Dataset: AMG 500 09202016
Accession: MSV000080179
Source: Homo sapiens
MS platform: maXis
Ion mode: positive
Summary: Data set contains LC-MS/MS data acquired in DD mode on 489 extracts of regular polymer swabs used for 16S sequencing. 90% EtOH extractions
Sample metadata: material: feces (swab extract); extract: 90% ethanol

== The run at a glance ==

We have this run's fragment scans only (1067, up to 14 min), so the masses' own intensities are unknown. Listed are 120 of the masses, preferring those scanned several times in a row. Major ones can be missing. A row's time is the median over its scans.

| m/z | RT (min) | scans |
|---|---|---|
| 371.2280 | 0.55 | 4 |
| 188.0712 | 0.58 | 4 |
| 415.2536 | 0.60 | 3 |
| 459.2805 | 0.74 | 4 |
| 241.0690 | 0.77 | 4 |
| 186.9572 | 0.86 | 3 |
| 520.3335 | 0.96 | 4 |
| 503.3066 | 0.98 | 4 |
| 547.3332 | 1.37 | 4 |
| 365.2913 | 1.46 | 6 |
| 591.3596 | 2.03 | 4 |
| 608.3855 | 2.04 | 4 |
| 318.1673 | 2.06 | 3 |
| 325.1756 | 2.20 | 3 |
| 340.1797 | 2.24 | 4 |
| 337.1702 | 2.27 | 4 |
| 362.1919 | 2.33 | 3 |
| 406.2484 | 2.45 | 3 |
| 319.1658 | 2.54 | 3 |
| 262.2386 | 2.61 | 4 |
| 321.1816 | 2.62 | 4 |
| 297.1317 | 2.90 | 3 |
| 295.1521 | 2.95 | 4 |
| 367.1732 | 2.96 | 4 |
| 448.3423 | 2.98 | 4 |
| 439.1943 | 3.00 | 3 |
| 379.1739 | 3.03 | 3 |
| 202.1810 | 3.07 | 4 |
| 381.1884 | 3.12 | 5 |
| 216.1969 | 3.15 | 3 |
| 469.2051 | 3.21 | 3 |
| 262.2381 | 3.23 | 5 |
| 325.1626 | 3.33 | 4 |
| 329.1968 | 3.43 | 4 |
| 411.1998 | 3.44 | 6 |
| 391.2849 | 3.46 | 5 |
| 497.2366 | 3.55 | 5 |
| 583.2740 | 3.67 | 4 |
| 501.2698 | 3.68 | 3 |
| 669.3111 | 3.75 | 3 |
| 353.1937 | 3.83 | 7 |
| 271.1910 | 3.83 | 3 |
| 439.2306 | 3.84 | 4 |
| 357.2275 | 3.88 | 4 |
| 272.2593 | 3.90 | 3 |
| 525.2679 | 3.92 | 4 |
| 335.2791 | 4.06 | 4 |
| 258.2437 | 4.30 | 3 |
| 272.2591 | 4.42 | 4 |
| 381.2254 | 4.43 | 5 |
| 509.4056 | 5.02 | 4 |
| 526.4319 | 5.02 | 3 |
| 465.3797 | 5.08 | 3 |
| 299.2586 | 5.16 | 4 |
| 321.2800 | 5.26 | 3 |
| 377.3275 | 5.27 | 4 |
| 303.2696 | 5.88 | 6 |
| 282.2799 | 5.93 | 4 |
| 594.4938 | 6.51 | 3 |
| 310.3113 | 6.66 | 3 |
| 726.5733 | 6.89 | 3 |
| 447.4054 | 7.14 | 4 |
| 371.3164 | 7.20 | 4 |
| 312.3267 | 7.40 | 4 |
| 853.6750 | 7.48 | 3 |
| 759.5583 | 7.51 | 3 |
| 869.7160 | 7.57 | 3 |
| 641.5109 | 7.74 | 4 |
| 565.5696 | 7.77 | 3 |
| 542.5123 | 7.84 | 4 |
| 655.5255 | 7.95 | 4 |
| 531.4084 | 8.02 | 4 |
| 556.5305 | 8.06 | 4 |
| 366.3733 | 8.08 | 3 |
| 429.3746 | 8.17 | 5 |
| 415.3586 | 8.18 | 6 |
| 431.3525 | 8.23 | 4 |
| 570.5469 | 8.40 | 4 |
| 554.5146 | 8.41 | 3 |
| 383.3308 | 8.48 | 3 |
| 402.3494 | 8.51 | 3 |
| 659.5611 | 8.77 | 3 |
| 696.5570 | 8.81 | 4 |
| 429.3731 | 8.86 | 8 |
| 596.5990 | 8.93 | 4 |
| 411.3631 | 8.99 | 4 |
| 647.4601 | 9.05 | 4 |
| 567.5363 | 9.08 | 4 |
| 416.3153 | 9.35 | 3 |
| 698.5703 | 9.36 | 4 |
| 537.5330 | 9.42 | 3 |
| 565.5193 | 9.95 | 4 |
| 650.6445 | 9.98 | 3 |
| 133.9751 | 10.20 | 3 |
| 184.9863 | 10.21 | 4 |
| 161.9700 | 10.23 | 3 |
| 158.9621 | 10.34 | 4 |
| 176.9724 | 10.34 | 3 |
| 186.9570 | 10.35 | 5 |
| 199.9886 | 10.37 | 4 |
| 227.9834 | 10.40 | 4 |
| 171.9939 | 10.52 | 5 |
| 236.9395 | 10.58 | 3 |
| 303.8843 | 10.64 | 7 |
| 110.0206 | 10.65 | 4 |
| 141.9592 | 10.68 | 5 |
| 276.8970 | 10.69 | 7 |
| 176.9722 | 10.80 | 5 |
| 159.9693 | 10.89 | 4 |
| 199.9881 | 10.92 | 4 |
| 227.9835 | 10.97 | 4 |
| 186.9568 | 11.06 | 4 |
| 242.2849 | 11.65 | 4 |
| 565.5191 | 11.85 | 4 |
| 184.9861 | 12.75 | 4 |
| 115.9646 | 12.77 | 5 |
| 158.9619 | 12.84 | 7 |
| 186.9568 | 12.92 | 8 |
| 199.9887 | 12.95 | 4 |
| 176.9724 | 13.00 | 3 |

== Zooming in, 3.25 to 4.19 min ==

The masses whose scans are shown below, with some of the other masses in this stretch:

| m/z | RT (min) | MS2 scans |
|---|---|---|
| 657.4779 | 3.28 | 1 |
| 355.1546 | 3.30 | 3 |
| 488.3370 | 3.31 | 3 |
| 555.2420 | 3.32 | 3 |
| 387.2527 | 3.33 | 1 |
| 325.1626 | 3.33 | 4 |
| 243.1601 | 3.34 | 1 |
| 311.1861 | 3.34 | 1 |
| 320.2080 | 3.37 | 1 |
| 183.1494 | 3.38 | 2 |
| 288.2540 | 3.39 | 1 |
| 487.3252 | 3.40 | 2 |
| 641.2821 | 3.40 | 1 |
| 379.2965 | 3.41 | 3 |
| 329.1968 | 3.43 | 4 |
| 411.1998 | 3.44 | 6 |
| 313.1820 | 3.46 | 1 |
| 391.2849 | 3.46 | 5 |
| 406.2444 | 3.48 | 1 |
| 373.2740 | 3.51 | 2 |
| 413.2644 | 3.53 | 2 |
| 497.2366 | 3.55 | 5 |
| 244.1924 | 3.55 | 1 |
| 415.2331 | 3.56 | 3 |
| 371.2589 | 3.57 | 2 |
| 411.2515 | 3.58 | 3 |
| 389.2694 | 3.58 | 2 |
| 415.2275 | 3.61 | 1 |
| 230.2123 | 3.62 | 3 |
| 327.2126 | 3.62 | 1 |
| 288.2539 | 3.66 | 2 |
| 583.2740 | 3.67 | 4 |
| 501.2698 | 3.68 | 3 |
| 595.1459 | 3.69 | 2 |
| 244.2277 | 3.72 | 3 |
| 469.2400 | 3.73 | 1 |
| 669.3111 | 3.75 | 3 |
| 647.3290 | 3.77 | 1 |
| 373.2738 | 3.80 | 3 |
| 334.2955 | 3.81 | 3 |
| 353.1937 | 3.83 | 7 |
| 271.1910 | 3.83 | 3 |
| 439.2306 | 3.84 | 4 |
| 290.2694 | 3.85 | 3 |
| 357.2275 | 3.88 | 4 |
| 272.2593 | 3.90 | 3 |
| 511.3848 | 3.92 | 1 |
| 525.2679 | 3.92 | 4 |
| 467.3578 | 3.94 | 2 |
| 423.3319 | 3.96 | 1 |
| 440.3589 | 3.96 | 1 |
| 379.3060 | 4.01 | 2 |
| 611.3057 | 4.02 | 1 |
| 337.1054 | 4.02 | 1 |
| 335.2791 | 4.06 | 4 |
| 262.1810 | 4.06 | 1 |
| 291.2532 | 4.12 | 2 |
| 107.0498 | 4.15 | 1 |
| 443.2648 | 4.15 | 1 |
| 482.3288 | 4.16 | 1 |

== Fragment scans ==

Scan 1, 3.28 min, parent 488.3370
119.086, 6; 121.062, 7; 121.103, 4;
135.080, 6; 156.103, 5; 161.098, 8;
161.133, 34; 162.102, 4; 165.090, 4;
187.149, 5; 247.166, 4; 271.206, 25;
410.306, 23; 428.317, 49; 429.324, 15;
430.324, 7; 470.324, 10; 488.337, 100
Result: C29H46NO5+; most likely C29H45NO5 as [M+H]+. No structure assigned. Likely class: Steroids and steroid derivatives.
Annotated peaks:
488.337: precursor
429.324: C27H43NO3+•
428.317: C27H42NO3+ (C2H4O2 lost)
410.306: C27H40NO2+ (C2H6O3 lost)
271.206: C19H27O+
187.149: C14H19+
161.133: C12H17+
156.103: C8H14NO2+
135.080: C9H11O+
119.086: C9H11+

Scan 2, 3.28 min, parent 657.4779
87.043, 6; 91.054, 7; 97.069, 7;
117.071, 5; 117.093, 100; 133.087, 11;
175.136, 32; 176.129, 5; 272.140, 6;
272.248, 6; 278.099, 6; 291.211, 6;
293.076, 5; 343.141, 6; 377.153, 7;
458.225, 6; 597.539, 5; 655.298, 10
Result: Ion formula probably C33H69O12+. Much of the strong signal is not assigned to this ion.

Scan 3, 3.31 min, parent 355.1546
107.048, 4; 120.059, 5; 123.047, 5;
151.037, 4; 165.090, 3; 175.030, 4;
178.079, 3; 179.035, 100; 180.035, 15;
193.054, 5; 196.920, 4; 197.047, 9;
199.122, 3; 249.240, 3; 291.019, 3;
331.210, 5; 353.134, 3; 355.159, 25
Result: C21H23O5+; most likely C21H22O5 as [M+H]+. No structure assigned. Likely class: Flavonoids.
Annotated peaks:
355.159: precursor
179.035: C9H7O4+
Structure candidates for C21H22O5 [M+H]+, most likely first:
isoxanthohumol, COc1cc(O)c(CC=C(C)C)c2c1C(=O)CC(c1ccc(O)cc1)O2, p=0.25
CC(C)=CCc1c(O)cc(O)c2c1OC(c1ccc(O)cc1)CC(=O)C2, p=0.04
not listed, p=0.71

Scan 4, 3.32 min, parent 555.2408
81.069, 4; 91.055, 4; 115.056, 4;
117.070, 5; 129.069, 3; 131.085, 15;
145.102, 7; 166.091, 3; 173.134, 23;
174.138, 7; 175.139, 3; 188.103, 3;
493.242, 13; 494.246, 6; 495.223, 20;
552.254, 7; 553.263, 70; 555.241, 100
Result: Ion formula probably C25H40NaO12+. This scan alone may not settle the call.

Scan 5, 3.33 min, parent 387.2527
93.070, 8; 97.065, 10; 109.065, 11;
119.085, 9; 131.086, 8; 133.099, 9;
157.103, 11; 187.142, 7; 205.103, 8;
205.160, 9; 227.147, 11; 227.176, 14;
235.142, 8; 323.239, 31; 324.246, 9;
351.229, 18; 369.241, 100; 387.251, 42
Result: Composition C24H35O4+; not identified further. This scan alone may not settle the call.

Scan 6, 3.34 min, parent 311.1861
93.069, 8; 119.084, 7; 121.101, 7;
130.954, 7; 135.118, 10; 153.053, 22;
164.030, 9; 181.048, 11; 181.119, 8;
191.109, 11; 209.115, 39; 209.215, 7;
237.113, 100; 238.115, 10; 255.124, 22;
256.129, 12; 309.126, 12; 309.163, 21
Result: Ion formula probably C17H27O5+.
Annotated peaks:
255.124: C13H19O5+ (C4H8 lost)
237.113: C13H17O4+ (C4H10O lost)
135.118: C10H15+
121.101: C9H13+

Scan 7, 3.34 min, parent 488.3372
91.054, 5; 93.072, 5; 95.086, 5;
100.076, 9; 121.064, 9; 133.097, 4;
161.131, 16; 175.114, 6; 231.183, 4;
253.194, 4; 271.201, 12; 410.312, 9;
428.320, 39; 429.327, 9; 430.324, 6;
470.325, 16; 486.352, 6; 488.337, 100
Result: Composition C29H46NO5+; not identified further. Likely class: Steroids and steroid derivatives.
Annotated peaks:
488.337: precursor
470.325: C29H44NO4+ (H2O lost)
429.327: C27H43NO3+•
428.320: C27H42NO3+ (C2H4O2 lost)
253.194: C19H25+
100.076: C5H10NO+
95.086: C7H11+
91.054: C7H7+

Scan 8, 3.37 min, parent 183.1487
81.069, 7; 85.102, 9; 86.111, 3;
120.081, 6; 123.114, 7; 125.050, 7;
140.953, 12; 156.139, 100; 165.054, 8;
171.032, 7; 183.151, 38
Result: C10H19N2O+; most likely C10H18N2O as [M+H]+. No structure assigned. This scan alone may not settle the call.
Annotated peaks:
183.151: precursor
156.139: C9H18NO+ (HCN lost)
120.081: C8H10N+
85.102: C6H13+ (C4H6N2O lost)

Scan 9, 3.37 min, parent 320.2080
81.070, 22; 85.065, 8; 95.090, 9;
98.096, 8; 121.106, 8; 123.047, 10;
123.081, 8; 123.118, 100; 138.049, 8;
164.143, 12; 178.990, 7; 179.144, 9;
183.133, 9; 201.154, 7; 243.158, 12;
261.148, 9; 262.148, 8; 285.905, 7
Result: Ion formula probably C15H30NO6+. This scan alone may not settle the call.
Annotated peaks:
243.158: C13H23O4+ (C2H7NO2 lost)
179.144: C12H19O+
164.143: C11H18N+
123.118: C9H15+
123.081: C8H11O+
85.065: C5H9O+
81.070: C6H9+

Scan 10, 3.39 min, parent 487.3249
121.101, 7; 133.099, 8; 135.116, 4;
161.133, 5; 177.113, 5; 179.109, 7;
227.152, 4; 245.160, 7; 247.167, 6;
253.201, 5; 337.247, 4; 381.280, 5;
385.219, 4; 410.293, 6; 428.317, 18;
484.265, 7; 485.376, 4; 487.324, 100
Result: Fragments with one fitting formula: 161.133 C12H17+, 121.101 C9H13+.

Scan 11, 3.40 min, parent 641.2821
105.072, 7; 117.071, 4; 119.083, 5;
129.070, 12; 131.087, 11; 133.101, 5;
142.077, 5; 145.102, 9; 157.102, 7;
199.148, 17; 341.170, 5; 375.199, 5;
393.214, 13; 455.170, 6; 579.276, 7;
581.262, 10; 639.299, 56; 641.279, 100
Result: Precursor loses C2H4O2 to 581.262. Fragments with one fitting formula: 157.102 C12H13+, 145.102 C11H13+, 131.087 C10H11+, 129.070 C10H9+, 117.071 C9H9+.

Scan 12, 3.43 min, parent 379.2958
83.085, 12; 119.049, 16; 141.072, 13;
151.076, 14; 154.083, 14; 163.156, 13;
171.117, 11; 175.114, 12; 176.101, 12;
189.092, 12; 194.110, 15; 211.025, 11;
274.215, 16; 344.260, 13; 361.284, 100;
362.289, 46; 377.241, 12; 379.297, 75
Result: Ion formula probably C22H39N2O3+. This scan alone may not settle the call.
Annotated peaks:
379.297: precursor
361.284: C22H37N2O2+ (H2O lost)
344.260: C22H34NO2+ (H2O + NH3 lost)
194.110: C15H14+•
189.092: C12H13O2+
171.117: C13H15+
151.076: C9H11O2+
119.049: C8H7O+
83.085: C6H11+

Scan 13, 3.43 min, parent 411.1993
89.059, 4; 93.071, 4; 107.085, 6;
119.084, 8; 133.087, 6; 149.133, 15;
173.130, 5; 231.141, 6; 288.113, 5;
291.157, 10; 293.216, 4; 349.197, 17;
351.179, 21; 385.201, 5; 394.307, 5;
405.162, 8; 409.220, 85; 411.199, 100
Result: Ion formula probably C19H32NaO8+.

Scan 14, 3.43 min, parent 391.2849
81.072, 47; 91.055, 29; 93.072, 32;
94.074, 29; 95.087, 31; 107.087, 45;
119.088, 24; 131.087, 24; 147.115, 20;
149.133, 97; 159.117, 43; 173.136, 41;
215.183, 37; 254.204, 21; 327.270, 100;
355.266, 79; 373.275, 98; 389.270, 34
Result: Composition C24H39O4+; not identified further. Likely class: Steroids and steroid derivatives.
Annotated peaks:
373.275: C24H37O3+ (H2O lost)
355.266: C24H35O2+ (2 H2O lost)
327.270: C23H35O+ (CH2O2 + H2O lost)
254.204: C19H26+•
159.117: C12H15+
149.133: C11H17+
131.087: C10H11+
107.087: C8H11+
95.087: C7H11+
91.055: C7H7+

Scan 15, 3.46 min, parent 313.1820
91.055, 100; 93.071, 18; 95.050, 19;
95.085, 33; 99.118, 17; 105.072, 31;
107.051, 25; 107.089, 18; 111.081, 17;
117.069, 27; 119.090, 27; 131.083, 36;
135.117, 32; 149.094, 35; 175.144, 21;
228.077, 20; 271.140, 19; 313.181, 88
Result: Ion formula probably C20H25O3+. This scan alone may not settle the call. Much of the strong signal is not assigned to this ion.

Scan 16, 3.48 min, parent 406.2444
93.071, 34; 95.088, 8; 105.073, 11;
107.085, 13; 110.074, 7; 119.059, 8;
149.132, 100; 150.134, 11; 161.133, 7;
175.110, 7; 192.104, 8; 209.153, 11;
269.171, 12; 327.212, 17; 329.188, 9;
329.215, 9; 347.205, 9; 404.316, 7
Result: Ion formula probably C19H36NO8+. This scan alone may not settle the call.

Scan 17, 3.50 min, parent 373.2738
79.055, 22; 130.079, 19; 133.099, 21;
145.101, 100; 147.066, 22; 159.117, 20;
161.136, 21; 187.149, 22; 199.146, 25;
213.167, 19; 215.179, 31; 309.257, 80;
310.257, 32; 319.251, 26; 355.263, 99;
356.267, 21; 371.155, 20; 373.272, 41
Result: Composition C24H37O3+; not identified further. Likely class: Steroids and steroid derivatives.
Annotated peaks:
373.272: precursor
355.263: C24H35O2+ (H2O lost)
309.257: C23H33+ (CH2O2 + H2O lost)
215.179: C16H23+
187.149: C14H19+
159.117: C12H15+
145.101: C11H13+
130.079: C10H10+•
79.055: C6H7+

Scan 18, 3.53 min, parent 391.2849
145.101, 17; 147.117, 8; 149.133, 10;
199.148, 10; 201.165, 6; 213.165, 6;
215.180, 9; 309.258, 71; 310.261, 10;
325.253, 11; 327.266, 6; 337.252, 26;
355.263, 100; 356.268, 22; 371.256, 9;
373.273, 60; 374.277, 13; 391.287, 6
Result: Putatively 12-Ketolithocholic acid (C24H38O4, [M+H]+): CC(CCC(=O)O)C1CCC2C3CCC4CC(O)CCC4(C)C3CC(=O)C12C.
Annotated peaks:
391.287: precursor
373.273: C24H37O3+ (H2O lost)
355.263: C24H35O2+ (2 H2O lost)
337.252: C24H33O+ (3 H2O lost)
309.258: C23H33+
215.180: C16H23+
213.165: C16H21+
201.165: C15H21+
199.148: C15H19+
149.133: C11H17+
147.117: C11H15+
145.101: C11H13+

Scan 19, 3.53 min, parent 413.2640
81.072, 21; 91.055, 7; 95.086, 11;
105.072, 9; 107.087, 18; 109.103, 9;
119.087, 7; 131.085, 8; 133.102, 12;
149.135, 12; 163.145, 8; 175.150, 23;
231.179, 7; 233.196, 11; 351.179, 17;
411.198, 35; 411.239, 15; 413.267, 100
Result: Comes out with scan 18, and the two masses fit one molecule, C24H38O4, as [M+H]+ there and [M+Na]+ here. That would make the ion C24H38NaO4+.

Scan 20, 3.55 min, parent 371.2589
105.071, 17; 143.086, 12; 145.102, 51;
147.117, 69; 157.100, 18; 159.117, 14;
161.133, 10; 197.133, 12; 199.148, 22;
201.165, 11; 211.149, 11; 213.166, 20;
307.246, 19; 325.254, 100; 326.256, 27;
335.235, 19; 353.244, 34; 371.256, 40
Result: Composition C24H35O3+; not identified further.
Annotated peaks:
371.256: precursor
325.254: C23H33O+ (CH2O2 lost)
211.149: C16H19+
201.165: C15H21+
199.148: C15H19+
197.133: C15H17+
161.133: C12H17+
159.117: C12H15+
147.117: C11H15+
145.102: C11H13+
143.086: C11H11+
105.071: C8H9+

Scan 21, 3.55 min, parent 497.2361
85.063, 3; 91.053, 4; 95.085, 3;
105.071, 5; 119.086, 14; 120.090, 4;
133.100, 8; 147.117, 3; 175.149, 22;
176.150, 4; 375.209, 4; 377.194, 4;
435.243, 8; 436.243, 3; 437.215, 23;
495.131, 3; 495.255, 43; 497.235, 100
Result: Ion formula probably C23H38NaO10+.
Annotated peaks:
497.235: precursor
437.215: C21H34NaO8+ (C2H4O2 lost)
377.194: C19H30NaO6+
175.149: C13H19+
147.117: C11H15+
119.086: C9H11+
105.071: C8H9+
95.085: C7H11+
91.053: C7H7+

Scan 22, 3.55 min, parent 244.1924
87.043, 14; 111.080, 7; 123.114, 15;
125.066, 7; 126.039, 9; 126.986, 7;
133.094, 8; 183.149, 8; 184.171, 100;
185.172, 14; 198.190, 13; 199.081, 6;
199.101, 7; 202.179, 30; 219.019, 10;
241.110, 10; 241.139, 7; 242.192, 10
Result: Ion formula probably C13H26NO3+. This scan alone may not settle the call.
Annotated peaks:
184.171: C11H22NO+ (C2H4O2 lost)
111.080: C7H11O+
87.043: C4H7O2+
Structure candidates for C13H25NO3 [M+H]+, most likely first:
11-acetamidoundecanoic acid, CC(=O)NCCCCCCCCCCC(=O)O, p=0.13
not listed, p=0.87

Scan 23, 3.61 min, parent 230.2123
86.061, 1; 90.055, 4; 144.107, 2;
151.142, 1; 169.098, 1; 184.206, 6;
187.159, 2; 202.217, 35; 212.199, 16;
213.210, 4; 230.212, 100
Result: C13H28NO2+; most likely C13H27NO2 as [M+H]+. No structure assigned.
Annotated peaks:
230.212: precursor
202.217: C12H28NO+ (CO lost)
184.206: C12H26N+ (CH2O2 lost)
90.055: C3H8NO2+

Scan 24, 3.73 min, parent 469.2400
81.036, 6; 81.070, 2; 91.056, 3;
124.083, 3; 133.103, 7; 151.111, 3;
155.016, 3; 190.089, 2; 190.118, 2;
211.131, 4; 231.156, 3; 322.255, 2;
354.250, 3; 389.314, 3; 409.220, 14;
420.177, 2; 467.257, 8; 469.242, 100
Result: Precursor loses C2H4O2 to 409.220. Fragments with one fitting formula: 81.070 C6H9+.

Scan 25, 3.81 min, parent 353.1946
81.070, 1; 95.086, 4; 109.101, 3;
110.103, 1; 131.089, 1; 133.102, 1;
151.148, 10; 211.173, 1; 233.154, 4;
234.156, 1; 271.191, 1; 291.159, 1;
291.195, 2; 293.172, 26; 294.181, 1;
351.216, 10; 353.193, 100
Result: C17H30NaO6+; most likely C17H30O6 as [M+Na]+. No structure assigned.
Annotated peaks:
353.193: precursor
293.172: C15H26NaO4+ (C2H4O2 lost)
291.195: C16H28NaO3+ (CH2O3 lost)
233.154: C15H21O2+
151.148: C11H19+
109.101: C8H13+
95.086: C7H11+
Structure candidates for C17H30O6 [M+Na]+, most likely first:
(3,7-diacetyloxy-2,8-dimethylnonan-5-yl) acetate, CC(=O)OC(CC(OC(C)=O)C(C)C)CC(OC(C)=O)C(C)C, p=0.11
2,2-bis(acetyloxymethyl)nonyl acetate, CCCCCCCC(COC(C)=O)(COC(C)=O)COC(C)=O, p=0.11
not listed, p=0.78

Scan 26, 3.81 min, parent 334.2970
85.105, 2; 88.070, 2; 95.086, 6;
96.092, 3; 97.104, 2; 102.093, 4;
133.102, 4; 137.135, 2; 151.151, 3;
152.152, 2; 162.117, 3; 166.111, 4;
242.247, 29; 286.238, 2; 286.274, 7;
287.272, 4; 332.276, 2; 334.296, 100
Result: Ion formula probably C18H40NO4+. This scan alone may not settle the call.
Annotated peaks:
334.296: precursor
286.274: C17H36NO2+ (CH4O2 lost)
286.238: C16H32NO3+
242.247: C15H32NO+ (C3H8O3 lost)
133.102: C10H13+
102.093: C5H12NO+
95.086: C7H11+

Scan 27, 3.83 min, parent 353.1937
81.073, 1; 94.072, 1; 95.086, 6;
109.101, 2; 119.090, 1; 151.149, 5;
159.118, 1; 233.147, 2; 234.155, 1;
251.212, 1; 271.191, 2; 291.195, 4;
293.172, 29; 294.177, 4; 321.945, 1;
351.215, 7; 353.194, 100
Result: C17H30NaO6+; most likely C17H30O6 as [M+Na]+. No structure assigned.
Annotated peaks:
353.194: precursor
293.172: C15H26NaO4+ (C2H4O2 lost)
291.195: C16H28NaO3+ (CH2O3 lost)
271.191: C15H27O4+ (C2H3NaO2 lost)
151.149: C11H19+
109.101: C8H13+
95.086: C7H11+
Structure candidates for C17H30O6 [M+Na]+, most likely first:
(3,7-diacetyloxy-2,8-dimethylnonan-5-yl) acetate, CC(=O)OC(CC(OC(C)=O)C(C)C)CC(OC(C)=O)C(C)C, p=0.11
2,2-bis(acetyloxymethyl)nonyl acetate, CCCCCCCC(COC(C)=O)(COC(C)=O)COC(C)=O, p=0.11
not listed, p=0.78

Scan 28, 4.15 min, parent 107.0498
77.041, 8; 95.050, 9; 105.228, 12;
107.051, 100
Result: Composition C7H7O+; not identified further. This scan alone may not settle the call.

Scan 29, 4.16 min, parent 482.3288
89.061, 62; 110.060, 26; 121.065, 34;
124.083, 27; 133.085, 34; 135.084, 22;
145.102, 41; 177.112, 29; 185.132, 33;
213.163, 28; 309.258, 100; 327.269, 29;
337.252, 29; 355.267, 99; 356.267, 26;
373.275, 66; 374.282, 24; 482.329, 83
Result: Ion formula probably C30H44NO4+. This scan alone may not settle the call.
Annotated peaks:
482.329: precursor
374.282: C24H38O3+•
373.275: C24H37O3+
337.252: C24H33O+
327.269: C23H35O+
309.258: C23H33+
145.102: C11H13+
121.065: C8H9O+
110.060: C6H8NO+

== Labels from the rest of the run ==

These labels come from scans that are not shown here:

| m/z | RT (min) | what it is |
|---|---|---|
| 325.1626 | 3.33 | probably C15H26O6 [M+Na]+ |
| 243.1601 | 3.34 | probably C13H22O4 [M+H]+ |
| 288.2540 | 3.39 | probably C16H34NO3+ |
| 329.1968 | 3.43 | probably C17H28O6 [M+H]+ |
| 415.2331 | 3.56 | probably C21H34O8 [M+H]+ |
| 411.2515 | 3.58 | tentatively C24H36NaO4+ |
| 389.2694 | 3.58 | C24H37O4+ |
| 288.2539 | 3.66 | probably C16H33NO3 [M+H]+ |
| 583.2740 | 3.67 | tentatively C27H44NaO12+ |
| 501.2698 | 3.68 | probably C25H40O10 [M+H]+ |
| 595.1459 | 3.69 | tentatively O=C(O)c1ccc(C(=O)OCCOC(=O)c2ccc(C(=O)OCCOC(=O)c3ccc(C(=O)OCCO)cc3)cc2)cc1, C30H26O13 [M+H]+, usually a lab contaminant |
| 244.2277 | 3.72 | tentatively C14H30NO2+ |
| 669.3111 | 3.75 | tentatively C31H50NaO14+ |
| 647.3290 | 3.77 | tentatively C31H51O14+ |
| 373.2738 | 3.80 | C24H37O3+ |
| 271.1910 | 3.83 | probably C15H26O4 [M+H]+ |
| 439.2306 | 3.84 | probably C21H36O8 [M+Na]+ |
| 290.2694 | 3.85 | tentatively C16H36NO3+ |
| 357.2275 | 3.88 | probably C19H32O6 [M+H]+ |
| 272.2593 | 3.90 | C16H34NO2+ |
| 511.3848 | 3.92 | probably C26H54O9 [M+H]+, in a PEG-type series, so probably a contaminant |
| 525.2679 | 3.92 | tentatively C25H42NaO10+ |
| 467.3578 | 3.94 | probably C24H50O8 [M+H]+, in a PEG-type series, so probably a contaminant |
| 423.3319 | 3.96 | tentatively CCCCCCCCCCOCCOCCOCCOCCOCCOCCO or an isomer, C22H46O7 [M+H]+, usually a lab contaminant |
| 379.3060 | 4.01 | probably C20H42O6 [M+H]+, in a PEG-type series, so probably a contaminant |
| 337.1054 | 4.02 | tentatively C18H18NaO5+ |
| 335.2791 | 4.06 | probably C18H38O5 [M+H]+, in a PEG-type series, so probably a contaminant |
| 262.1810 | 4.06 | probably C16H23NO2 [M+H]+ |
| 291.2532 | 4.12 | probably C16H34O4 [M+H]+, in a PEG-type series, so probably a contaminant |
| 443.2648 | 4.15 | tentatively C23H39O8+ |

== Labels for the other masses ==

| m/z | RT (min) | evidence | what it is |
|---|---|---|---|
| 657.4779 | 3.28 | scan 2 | tentatively C33H69O12+ (the spectrum may be mixed) |
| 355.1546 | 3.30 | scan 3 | probably C21H22O5 [M+H]+ |
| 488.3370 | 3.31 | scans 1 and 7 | probably C29H45NO5 [M+H]+ |
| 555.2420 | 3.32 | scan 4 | tentatively C25H40NaO12+ |
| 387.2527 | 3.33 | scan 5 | probably C24H35O4+ |
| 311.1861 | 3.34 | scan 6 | tentatively C17H27O5+ |
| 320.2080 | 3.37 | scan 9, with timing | probably [M+NH4]+ of the molecule that gives 325.1626 (C15H26O6) |
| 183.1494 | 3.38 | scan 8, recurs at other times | probably C10H18N2O [M+H]+ (perhaps background, or a peak's tail) |
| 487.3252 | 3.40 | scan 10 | no label |
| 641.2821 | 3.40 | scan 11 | no label |
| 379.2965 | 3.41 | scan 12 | tentatively C22H39N2O3+ |
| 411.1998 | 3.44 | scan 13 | tentatively C19H32NaO8+ |
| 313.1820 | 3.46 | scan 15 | tentatively C20H25O3+ (the spectrum may be mixed) |
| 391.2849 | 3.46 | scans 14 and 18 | putatively 12-Ketolithocholic acid, C24H38O4 [M+H]+ |
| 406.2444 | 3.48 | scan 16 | tentatively C19H36NO8+ |
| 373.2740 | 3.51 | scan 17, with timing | probably [M+H-H2O]+ of the molecule that gives 391.2849 (putatively 12-Ketolithocholic acid) |
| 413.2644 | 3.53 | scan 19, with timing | probably [M+Na]+ of the molecule that gives 391.2849 (putatively 12-Ketolithocholic acid) |
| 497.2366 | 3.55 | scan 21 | tentatively C23H38NaO10+ |
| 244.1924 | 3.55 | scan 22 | tentatively C13H26NO3+ |
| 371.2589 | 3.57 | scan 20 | C24H35O3+ |
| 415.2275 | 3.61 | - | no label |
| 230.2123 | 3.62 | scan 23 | probably C13H27NO2 [M+H]+ |
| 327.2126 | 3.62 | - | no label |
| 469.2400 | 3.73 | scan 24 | no label |
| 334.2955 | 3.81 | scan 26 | tentatively C18H40NO4+ |
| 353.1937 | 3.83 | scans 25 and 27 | probably C17H30O6 [M+Na]+ |
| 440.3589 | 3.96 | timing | probably [M+NH4]+ of the molecule that gives 423.3319 (tentatively CCCCCCCCCCOCCOCCOCCOCCOCCOCCO or an isomer), usually a lab contaminant |
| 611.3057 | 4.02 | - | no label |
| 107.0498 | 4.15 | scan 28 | probably C7H7O+ |
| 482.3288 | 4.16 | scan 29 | tentatively C30H44NO4+ |

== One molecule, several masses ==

- At 3.33 min, 2 masses probably come from one molecule, C15H26O6: 325.1626 [M+Na]+ and 320.2080 [M+NH4]+.
- At 3.46 min, 3 masses probably come from one molecule, putatively 12-Ketolithocholic acid (C24H38O4): 391.2849 [M+H]+, 413.2644 [M+Na]+ and 373.2740 [M+H-H2O]+.
- At 3.96 min, 2 masses probably come from one molecule, tentatively CCCCCCCCCCOCCOCCOCCOCCOCCOCCO or an isomer (C22H46O7), usually a lab contaminant: 423.3319 [M+H]+ and 440.3589 [M+NH4]+.